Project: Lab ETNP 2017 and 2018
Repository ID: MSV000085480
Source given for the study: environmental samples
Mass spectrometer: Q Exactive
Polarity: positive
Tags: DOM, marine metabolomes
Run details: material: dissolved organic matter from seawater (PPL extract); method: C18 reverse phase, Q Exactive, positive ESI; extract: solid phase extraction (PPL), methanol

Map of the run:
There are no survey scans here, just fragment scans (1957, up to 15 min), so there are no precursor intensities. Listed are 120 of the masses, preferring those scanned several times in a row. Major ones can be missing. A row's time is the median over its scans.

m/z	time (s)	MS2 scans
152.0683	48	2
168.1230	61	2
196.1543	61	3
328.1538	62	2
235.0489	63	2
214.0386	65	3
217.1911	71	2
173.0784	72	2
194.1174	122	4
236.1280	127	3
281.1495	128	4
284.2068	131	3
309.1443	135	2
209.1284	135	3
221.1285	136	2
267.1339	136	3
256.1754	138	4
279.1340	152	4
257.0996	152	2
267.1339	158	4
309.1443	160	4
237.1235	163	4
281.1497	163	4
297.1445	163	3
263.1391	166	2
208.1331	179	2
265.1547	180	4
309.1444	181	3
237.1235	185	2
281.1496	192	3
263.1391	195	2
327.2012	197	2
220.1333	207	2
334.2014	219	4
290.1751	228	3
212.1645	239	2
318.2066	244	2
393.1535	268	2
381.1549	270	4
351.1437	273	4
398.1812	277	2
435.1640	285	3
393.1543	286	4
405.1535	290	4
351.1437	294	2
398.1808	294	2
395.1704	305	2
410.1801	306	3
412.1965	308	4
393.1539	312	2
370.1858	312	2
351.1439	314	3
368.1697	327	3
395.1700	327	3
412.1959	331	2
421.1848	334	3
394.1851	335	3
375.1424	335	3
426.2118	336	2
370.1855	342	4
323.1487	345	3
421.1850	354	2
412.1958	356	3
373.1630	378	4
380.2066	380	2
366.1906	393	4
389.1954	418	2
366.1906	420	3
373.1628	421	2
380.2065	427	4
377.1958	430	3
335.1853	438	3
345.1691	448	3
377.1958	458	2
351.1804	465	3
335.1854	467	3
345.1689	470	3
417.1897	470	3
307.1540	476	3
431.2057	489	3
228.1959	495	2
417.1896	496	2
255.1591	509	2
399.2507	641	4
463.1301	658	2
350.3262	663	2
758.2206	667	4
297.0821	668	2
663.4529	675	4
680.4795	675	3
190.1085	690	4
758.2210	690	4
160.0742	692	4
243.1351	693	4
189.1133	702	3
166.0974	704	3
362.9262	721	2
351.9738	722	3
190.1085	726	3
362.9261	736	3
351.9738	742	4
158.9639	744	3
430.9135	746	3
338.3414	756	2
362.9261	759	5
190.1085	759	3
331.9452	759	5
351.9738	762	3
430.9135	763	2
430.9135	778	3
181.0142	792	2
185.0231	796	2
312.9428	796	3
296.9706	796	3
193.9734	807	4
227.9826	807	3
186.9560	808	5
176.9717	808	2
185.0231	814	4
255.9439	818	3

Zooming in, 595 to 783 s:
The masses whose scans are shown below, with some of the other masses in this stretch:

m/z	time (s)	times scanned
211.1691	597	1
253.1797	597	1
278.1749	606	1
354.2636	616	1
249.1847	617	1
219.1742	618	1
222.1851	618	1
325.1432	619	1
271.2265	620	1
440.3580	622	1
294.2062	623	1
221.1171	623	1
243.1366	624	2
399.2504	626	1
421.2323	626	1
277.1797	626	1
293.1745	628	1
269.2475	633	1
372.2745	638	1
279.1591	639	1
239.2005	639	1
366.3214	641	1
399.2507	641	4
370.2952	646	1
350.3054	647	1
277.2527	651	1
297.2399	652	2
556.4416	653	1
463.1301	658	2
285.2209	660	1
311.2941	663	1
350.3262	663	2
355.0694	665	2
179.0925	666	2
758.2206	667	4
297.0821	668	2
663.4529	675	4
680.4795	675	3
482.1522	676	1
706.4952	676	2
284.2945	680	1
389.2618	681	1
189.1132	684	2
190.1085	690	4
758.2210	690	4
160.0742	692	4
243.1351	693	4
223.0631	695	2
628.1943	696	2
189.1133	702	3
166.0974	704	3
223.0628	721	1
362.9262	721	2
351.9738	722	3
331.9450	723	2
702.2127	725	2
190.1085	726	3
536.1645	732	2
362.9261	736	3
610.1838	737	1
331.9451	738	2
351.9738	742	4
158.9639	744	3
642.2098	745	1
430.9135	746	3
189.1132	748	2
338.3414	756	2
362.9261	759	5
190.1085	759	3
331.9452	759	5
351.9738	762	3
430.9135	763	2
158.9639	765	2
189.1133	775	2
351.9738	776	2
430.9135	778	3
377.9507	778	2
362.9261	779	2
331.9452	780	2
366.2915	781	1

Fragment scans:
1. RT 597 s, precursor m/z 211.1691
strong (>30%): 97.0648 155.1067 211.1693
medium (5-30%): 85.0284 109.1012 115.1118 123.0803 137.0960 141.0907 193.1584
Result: Ion C13H23O2+, likely [M+H]+ of C13H22O2; structure open. Confidence 0.96.
Chance of each structure for C13H22O2 [M+H]+: 2-heptyl-6-methyl-2,3-dihydropyran-4-one, CCCCCCCC1CC(=O)C=C(C)O1: 22%; Cepanone, CCCCCCCCC1OC(C)=CC1=O: 16%; not listed: 62%
Annotated peaks: m/z 85.0284 C4H5O2+; m/z 97.0648 C6H9O+; m/z 109.1012 C8H13+; m/z 115.1118 C7H15O+; m/z 123.0803 C8H11O+; m/z 137.0960 C9H13O+; m/z 141.0907 C8H13O2+; m/z 155.1067 C9H15O2+; m/z 193.1584 C13H21O+; m/z 211.1693 C13H23O2+ (precursor)

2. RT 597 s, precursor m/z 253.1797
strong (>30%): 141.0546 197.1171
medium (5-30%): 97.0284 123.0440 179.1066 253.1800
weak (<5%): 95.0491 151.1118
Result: The ion is C15H25O3+. Confidence 1.00.
Annotated peaks: m/z 97.0284 C5H5O2+; m/z 123.0440 C7H7O2+; m/z 141.0546 C7H9O3+; m/z 179.1066 C11H15O2+; m/z 197.1171 C11H17O3+; m/z 253.1800 C15H25O3+ (precursor)

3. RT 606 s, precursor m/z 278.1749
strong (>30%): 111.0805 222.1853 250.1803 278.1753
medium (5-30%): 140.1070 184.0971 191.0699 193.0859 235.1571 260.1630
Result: Ion C16H24NO3+, likely [M+H]+ of C16H23NO3; structure open. Confidence 0.75.
Annotated peaks: m/z 111.0805 C7H11O+; m/z 140.1070 C8H14NO+; m/z 184.0971 C9H14NO3+; m/z 191.0699 C11H11O3+; m/z 193.0859 C11H13O3+; m/z 222.1853 C14H24NO+; m/z 250.1803 C15H24NO2+; m/z 278.1753 C16H24NO3+ (precursor)

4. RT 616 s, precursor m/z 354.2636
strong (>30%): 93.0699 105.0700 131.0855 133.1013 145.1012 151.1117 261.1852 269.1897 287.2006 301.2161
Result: The ion is C20H36NO4+. Confidence 1.00.
Annotated peaks: m/z 93.0699 C7H9+; m/z 105.0700 C8H9+; m/z 131.0855 C10H11+; m/z 133.1013 C10H13+; m/z 145.1012 C11H13+; m/z 151.1117 C10H15O+; m/z 261.1852 C17H25O2+; m/z 269.1897 C19H25O+; m/z 287.2006 C19H27O2+; m/z 301.2161 C20H29O2+

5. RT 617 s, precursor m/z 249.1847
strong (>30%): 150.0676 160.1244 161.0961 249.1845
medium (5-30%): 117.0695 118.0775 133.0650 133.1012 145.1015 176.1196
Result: The ion is C16H25O2+. Confidence 0.96.
Annotated peaks: m/z 117.0695 C9H9+; m/z 118.0775 C9H10+•; m/z 133.0650 C9H9O+; m/z 133.1012 C10H13+; m/z 145.1015 C11H13+; m/z 150.0676 C9H10O2+•; m/z 160.1244 C12H16+•; m/z 161.0961 C11H13O+; m/z 176.1196 C12H16O+•; m/z 249.1845 C16H25O2+ (precursor)

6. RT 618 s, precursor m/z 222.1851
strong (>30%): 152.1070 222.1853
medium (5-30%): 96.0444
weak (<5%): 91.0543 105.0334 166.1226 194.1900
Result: Ion C14H24NO+, likely [M+H]+ of C14H23NO; structure open. Confidence 0.88.
Annotated peaks: m/z 91.0543 C7H7+; m/z 96.0444 C5H6NO+; m/z 105.0334 C7H5O+; m/z 152.1070 C9H14NO+; m/z 166.1226 C10H16NO+; m/z 222.1853 C14H24NO+ (precursor)

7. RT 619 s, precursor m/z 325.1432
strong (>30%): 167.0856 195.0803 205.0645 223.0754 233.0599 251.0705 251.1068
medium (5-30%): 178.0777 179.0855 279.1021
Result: The ion is C20H21O4+. Confidence 0.99.
Annotated peaks: m/z 167.0856 C13H11+; m/z 179.0855 C14H11+; m/z 195.0803 C14H11O+; m/z 205.0645 C15H9O+; m/z 223.0754 C15H11O2+; m/z 251.0705 C16H11O3+; m/z 251.1068 C17H15O2+; m/z 279.1021 C18H15O3+

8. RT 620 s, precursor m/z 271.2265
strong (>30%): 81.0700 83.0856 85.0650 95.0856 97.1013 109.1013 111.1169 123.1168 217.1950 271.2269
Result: Level 3: related to the [M+H]+ ion of 12-Hydroxy lauric acid, O=C(O)CCCCCCCCCCCO, with +C4H6 (+54.0470 Da). 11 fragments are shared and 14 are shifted. Likely C16H30O3, observed as [M+H]+. Treat the relationship as a lead only.
Annotated peaks: m/z 81.0700 C6H9+; m/z 83.0856 C6H11+; m/z 85.0650 C5H9O+; m/z 95.0856 C7H11+; m/z 97.1013 C7H13+; m/z 109.1013 C8H13+; m/z 111.1169 C8H15+; m/z 123.1168 C9H15+; m/z 217.1950 C16H25+; m/z 271.2269 C16H31O3+ (precursor)

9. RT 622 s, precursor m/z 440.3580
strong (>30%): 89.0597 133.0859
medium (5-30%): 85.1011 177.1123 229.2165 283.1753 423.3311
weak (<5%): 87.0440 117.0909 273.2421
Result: Ion C22H50NO7+, likely [M+NH4]+ of C22H46O7; structure open. Confidence 0.99. Likely class: Organooxygen compounds.
Chance of each structure for C22H46O7 [M+NH4]+: CCCCCCCCCCOCCOCCOCCOCCOCCOCCO: 45%; CC(C)CCCCCCCOCCOCCOCCOCCOCCOCCO: 6%; not listed: 49%
Annotated peaks: m/z 85.1011 C6H13+; m/z 87.0440 C4H7O2+; m/z 89.0597 C4H9O2+; m/z 133.0859 C6H13O3+; m/z 177.1123 C8H17O4+; m/z 229.2165 C14H29O2+; m/z 283.1753 C12H27O7+; m/z 423.3311 C22H47O7+

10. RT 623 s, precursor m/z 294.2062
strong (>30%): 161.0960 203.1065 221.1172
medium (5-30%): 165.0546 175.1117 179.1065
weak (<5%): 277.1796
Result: The ion is C17H28NO3+. Confidence 1.00. Likely class: Benzene and substituted derivatives.
Annotated peaks: m/z 161.0960 C11H13O+; m/z 165.0546 C9H9O3+; m/z 175.1117 C12H15O+; m/z 179.1065 C11H15O2+; m/z 221.1172 C13H17O3+

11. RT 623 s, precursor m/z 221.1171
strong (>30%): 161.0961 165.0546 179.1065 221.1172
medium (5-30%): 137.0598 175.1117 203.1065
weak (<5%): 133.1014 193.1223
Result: The ion is C13H17O3+. Confidence 1.00.
Annotated peaks: m/z 133.1014 C10H13+; m/z 137.0598 C8H9O2+; m/z 161.0961 C11H13O+; m/z 165.0546 C9H9O3+; m/z 175.1117 C12H15O+; m/z 179.1065 C11H15O2+; m/z 193.1223 C12H17O2+; m/z 203.1065 C13H15O2+; m/z 221.1172 C13H17O3+ (precursor)

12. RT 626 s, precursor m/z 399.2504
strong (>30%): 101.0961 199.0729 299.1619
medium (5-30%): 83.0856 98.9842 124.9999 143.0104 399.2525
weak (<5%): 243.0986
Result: [M+H]+, C18H39O7P, CCCCOCCOP(=O)(OCCOCCCC)OCCOCCCC, Tri(butoxyethyl)phosphate [level 2].
Annotated peaks: m/z 83.0856 C6H11+; m/z 98.9842 H4O4P+; m/z 101.0961 C6H13O+ (piece *CCOCCCC); m/z 124.9999 C2H6O4P+; m/z 143.0104 C2H8O5P+; m/z 199.0729 C6H16O5P+; m/z 243.0986 C8H20O6P+; m/z 299.1619 C12H28O6P+ (piece *OP(=O)(OCCOCCCC)OCCOCCCC); m/z 399.2525 C18H40O7P+ (precursor)

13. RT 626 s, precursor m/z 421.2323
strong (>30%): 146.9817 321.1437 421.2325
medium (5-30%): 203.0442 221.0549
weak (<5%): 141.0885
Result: Elutes with scan 12, and the two masses fit one molecule, C18H39O7P, as [M+H]+ there and [M+Na]+ here. The ion is then C18H39NaO7P+.
Chance of each structure for C18H39O7P [M+Na]+: Tri(butoxyethyl)phosphate, CCCCOCCOP(=O)(OCCOCCCC)OCCOCCCC: 17%; not listed: 83%
Annotated peaks: m/z 141.0885 C6H14NaO2+; m/z 146.9817 C2H5NaO4P+; m/z 203.0442 C6H13NaO4P+; m/z 221.0549 C6H15NaO5P+; m/z 321.1437 C12H27NaO6P+; m/z 421.2325 C18H39NaO7P+ (precursor)

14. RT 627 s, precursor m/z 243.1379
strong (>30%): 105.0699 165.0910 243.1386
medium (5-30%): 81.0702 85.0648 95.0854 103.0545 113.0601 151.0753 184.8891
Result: Ion C16H19O2+, likely [M+H]+ of C16H18O2; structure open. Confidence 0.95. Likely class: Stilbenes.
Chance of each structure for C16H18O2 [M+H]+: Benzene, 1,3-dimethoxy-5-(2-phenylethyl)-, COc1cc(CCc2ccccc2)cc(OC)c1: 24%; not listed: 76%
Annotated peaks: m/z 81.0702 C6H9+; m/z 85.0648 C5H9O+; m/z 95.0854 C7H11+; m/z 103.0545 C8H7+; m/z 105.0699 C8H9+; m/z 113.0601 C6H9O2+; m/z 151.0753 C9H11O2+; m/z 165.0910 C10H13O2+; m/z 243.1386 C16H19O2+ (precursor)

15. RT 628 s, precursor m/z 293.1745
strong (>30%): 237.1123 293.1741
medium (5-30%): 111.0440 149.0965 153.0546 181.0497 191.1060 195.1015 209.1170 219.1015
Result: Ion C17H25O4+, likely [M+H]+ of C17H24O4; structure open. Confidence 0.81.
Annotated peaks: m/z 111.0440 C6H7O2+; m/z 149.0965 C10H13O+; m/z 153.0546 C8H9O3+; m/z 181.0497 C9H9O4+; m/z 191.1060 C12H15O2+; m/z 195.1015 C11H15O3+; m/z 209.1170 C12H17O3+; m/z 219.1015 C13H15O3+; m/z 237.1123 C13H17O4+; m/z 293.1741 C17H25O4+ (precursor)

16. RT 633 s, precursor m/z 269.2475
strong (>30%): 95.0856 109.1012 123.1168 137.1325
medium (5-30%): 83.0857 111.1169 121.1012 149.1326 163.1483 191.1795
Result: Ion C17H33O2+, likely [M+H]+ of C17H32O2; structure open. Confidence 0.83.
Annotated peaks: m/z 83.0857 C6H11+; m/z 95.0856 C7H11+; m/z 109.1012 C8H13+; m/z 111.1169 C8H15+; m/z 121.1012 C9H13+; m/z 123.1168 C9H15+; m/z 137.1325 C10H17+; m/z 191.1795 C14H23+

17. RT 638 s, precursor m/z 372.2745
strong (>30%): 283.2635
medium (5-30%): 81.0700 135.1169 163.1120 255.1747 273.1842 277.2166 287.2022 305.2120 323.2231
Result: Ion C20H38NO5+, likely [M+NH4]+ of C20H34O5; structure open. Confidence 0.96.
Annotated peaks: m/z 81.0700 C6H9+; m/z 135.1169 C10H15+; m/z 163.1120 C11H15O+; m/z 255.1747 C18H23O+; m/z 273.1842 C18H25O2+; m/z 277.2166 C18H29O2+; m/z 283.2635 C18H35O2+; m/z 305.2120 C19H29O3+; m/z 323.2231 C19H31O4+

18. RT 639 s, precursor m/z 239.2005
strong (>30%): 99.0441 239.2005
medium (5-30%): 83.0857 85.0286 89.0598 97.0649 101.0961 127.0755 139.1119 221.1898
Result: The ion is C15H27O2+. Confidence 1.00.
Annotated peaks: m/z 83.0857 C6H11+; m/z 85.0286 C4H5O2+; m/z 97.0649 C6H9O+; m/z 99.0441 C5H7O2+; m/z 101.0961 C6H13O+; m/z 127.0755 C7H11O2+; m/z 139.1119 C9H15O+; m/z 221.1898 C15H25O+; m/z 239.2005 C15H27O2+ (precursor)

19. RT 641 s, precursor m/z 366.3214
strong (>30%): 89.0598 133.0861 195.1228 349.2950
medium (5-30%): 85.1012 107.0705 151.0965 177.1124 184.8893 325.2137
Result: Ion C19H44NO5+, likely [M+NH4]+ of C19H40O5; structure open. Confidence 0.98. Likely class: Organooxygen compounds.
Chance of each structure for C19H40O5 [M+NH4]+: 2-[2-[2-(2-undecoxyethoxy)ethoxy]ethoxy]ethanol, CCCCCCCCCCCOCCOCCOCCOCCO: 49%; not listed: 51%
Annotated peaks: m/z 85.1012 C6H13+; m/z 107.0705 C4H11O3+; m/z 151.0965 C6H15O4+; m/z 195.1228 C8H19O5+; m/z 349.2950 C19H41O5+

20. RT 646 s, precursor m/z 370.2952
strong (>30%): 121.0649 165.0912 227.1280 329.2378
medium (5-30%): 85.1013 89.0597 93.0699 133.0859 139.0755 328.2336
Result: Ion C21H40NO4+, likely [M+NH4]+ of C21H36O4; structure open. Confidence 0.92. Likely class: Phenol ethers.
Chance of each structure for C21H36O4 [M+NH4]+: CCCCCCC(C)(C)c1ccc(OCCOCCOCCO)cc1: 29%; not listed: 71%
Annotated peaks: m/z 85.1013 C6H13+; m/z 93.0699 C7H9+; m/z 121.0649 C8H9O+; m/z 139.0755 C8H11O2+; m/z 165.0912 C10H13O2+; m/z 227.1280 C12H19O4+

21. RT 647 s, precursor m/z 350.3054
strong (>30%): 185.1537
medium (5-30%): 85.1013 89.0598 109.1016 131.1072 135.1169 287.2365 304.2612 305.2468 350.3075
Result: The ion is C22H40NO2+. Confidence 0.99.
Chance of each structure for C22H36O2 [M+NH4]+: Ganaxolone, CC(=O)C1CCC2C3CCC4CC(C)(O)CCC4(C)C3CCC12C: 11%; not listed: 89%
Annotated peaks: m/z 85.1013 C6H13+; m/z 109.1016 C8H13+; m/z 131.1072 C7H15O2+; m/z 135.1169 C10H15+; m/z 185.1537 C11H21O2+; m/z 287.2365 C20H31O+; m/z 305.2468 C20H33O2+; m/z 350.3075 C22H40NO2+ (precursor)

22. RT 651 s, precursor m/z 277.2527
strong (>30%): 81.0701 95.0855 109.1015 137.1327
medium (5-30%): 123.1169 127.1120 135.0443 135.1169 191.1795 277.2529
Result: Ion C19H33O+, likely [M+H]+ of C19H32O; structure open. Confidence 0.95.
Chance of each structure for C19H32O [M+H]+: 5alpha-Androstan-3beta-ol, CC12CCCC1C1CCC3CC(O)CCC3(C)C1CC2: 17%; not listed: 83%
Annotated peaks: m/z 81.0701 C6H9+; m/z 95.0855 C7H11+; m/z 109.1015 C8H13+; m/z 123.1169 C9H15+; m/z 127.1120 C8H15O+; m/z 135.1169 C10H15+; m/z 137.1327 C10H17+; m/z 191.1795 C14H23+; m/z 277.2529 C19H33O+ (precursor)

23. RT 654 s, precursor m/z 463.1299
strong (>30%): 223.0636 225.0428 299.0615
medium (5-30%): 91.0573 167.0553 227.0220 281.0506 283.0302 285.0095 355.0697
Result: Likely siloxane background ion. Confidence 0.92.

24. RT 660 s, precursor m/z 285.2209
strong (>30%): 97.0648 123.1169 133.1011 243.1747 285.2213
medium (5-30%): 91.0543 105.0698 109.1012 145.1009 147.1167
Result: The ion is C20H29O+. Confidence 0.99. Likely class: Prenol lipids.
Annotated peaks: m/z 91.0543 C7H7+; m/z 97.0648 C6H9O+; m/z 105.0698 C8H9+; m/z 109.1012 C8H13+; m/z 123.1169 C9H15+; m/z 133.1011 C10H13+; m/z 145.1009 C11H13+; m/z 147.1167 C11H15+; m/z 243.1747 C17H23O+; m/z 285.2213 C20H29O+ (precursor)

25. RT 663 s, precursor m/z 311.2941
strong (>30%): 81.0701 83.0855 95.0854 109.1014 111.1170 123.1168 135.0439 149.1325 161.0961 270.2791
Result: Ion C20H39O2+, likely [M+H]+ of C20H38O2; structure open. Confidence 0.76.
Annotated peaks: m/z 81.0701 C6H9+; m/z 83.0855 C6H11+; m/z 95.0854 C7H11+; m/z 109.1014 C8H13+; m/z 111.1170 C8H15+; m/z 123.1168 C9H15+; m/z 149.1325 C11H17+

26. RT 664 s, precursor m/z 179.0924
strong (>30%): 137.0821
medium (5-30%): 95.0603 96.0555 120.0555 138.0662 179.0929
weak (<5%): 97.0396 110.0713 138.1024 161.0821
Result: The ion is C8H11N4O+. Confidence 1.00.
Annotated peaks: m/z 95.0603 C5H7N2+; m/z 96.0555 C4H6N3+; m/z 97.0396 C4H5N2O+; m/z 110.0713 C5H8N3+; m/z 120.0555 C6H6N3+; m/z 137.0821 C6H9N4+; m/z 138.0662 C6H8N3O+; m/z 179.0929 C8H11N4O+ (precursor)

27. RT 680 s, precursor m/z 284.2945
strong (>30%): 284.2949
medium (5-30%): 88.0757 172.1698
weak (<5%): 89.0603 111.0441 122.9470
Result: Ion C18H38NO+, likely [M+H]+ of C18H37NO; structure open. Confidence 0.72.
Chance of each structure for C18H37NO [M+H]+: 8-methyl-N-octylnonanamide, CCCCCCCCNC(=O)CCCCCCC(C)C: 26%; N-(6-methylheptyl)decanamide, CCCCCCCCCC(=O)NCCCCCC(C)C: 23%; N-octyldecanamide, CCCCCCCCCC(=O)NCCCCCCCC: 9%; Dodecanamide, N-hexyl-, CCCCCCCCCCCC(=O)NCCCCCC: 5%; not listed: 37%
Annotated peaks: m/z 88.0757 C4H10NO+; m/z 172.1698 C10H22NO+; m/z 284.2949 C18H38NO+ (precursor)

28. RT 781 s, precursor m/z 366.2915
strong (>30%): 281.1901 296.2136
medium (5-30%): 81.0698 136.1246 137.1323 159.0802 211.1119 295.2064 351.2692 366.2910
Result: Fragments with one fitting formula: 137.1323 C10H17+, 81.0698 C6H9+.

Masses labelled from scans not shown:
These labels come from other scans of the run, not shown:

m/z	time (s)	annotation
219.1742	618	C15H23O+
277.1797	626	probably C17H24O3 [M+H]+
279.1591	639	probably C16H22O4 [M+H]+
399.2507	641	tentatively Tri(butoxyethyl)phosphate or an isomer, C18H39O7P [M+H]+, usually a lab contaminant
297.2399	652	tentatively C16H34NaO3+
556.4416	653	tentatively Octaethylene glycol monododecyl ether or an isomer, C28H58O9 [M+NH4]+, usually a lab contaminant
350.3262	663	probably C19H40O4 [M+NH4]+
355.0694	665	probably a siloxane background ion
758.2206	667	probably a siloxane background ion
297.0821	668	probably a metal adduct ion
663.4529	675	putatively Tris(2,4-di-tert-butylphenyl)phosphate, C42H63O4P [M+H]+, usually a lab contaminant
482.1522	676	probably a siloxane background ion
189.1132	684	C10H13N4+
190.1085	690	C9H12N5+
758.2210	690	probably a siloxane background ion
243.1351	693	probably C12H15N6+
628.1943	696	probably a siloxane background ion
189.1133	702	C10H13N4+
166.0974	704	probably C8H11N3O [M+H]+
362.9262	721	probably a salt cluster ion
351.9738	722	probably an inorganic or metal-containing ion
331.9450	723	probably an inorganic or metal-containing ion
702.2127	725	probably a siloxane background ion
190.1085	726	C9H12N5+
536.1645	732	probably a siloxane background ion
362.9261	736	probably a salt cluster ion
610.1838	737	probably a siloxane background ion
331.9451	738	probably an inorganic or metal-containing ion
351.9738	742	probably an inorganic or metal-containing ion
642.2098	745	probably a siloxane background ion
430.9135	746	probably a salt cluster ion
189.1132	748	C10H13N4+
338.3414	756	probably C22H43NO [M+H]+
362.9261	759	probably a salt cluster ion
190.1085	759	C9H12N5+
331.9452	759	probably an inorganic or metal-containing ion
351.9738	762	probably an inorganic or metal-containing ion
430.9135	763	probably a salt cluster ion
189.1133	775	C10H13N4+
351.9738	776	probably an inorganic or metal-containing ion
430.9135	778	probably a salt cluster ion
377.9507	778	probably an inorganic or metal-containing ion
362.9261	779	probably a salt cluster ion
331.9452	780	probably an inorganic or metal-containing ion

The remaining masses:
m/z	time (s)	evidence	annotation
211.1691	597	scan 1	probably C13H22O2 [M+H]+
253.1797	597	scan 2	C15H25O3+
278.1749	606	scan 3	probably C16H23NO3 [M+H]+
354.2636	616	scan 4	C20H36NO4+
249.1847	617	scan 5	C16H25O2+
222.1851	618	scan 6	probably C14H23NO [M+H]+
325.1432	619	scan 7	C20H21O4+
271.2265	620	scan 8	probably C16H30O3 [M+H]+
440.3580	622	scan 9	probably C22H46O7 [M+NH4]+
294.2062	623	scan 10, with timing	probably [M+NH4]+ of the molecule that gives 277.1797 (C17H24O3)
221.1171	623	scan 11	C13H17O3+
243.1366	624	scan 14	probably C16H18O2 [M+H]+
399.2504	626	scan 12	putatively Tri(butoxyethyl)phosphate, C18H39O7P [M+H]+, usually a lab contaminant
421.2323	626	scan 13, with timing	probably [M+Na]+ of the molecule that gives 399.2504 (putatively Tri(butoxyethyl)phosphate), usually a lab contaminant
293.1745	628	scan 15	probably C17H24O4 [M+H]+
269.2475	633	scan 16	probably C17H32O2 [M+H]+
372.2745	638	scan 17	probably C20H34O5 [M+NH4]+
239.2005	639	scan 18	C15H27O2+
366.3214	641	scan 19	probably C19H40O5 [M+NH4]+
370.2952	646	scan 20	probably C21H36O4 [M+NH4]+
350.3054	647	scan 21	C22H40NO2+
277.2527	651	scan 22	probably C19H32O [M+H]+
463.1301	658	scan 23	probably a siloxane background ion
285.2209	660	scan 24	C20H29O+
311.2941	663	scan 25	probably C20H38O2 [M+H]+
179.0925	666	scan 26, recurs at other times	C8H11N4O+ (perhaps background, or a peak's tail)
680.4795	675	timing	probably [M+NH4]+ of the molecule that gives 663.4529 (putatively Tris(2,4-di-tert-butylphenyl)phosphate), usually a lab contaminant
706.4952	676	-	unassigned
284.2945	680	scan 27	probably C18H37NO [M+H]+
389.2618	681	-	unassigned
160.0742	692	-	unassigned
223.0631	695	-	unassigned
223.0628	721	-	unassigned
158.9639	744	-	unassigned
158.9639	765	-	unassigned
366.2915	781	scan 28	unassigned

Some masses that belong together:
- At 626 s, 2 masses probably come from one molecule, putatively Tri(butoxyethyl)phosphate (C18H39O7P), usually a lab contaminant: 399.2504 [M+H]+ and 421.2323 [M+Na]+.
- At 626 s, 2 masses probably come from one molecule, C17H24O3: 277.1797 [M+H]+ and 294.2062 [M+NH4]+.
- At 675 s, 2 masses probably come from one molecule, putatively Tris(2,4-di-tert-butylphenyl)phosphate (C42H63O4P), usually a lab contaminant: 663.4529 [M+H]+ and 680.4795 [M+NH4]+.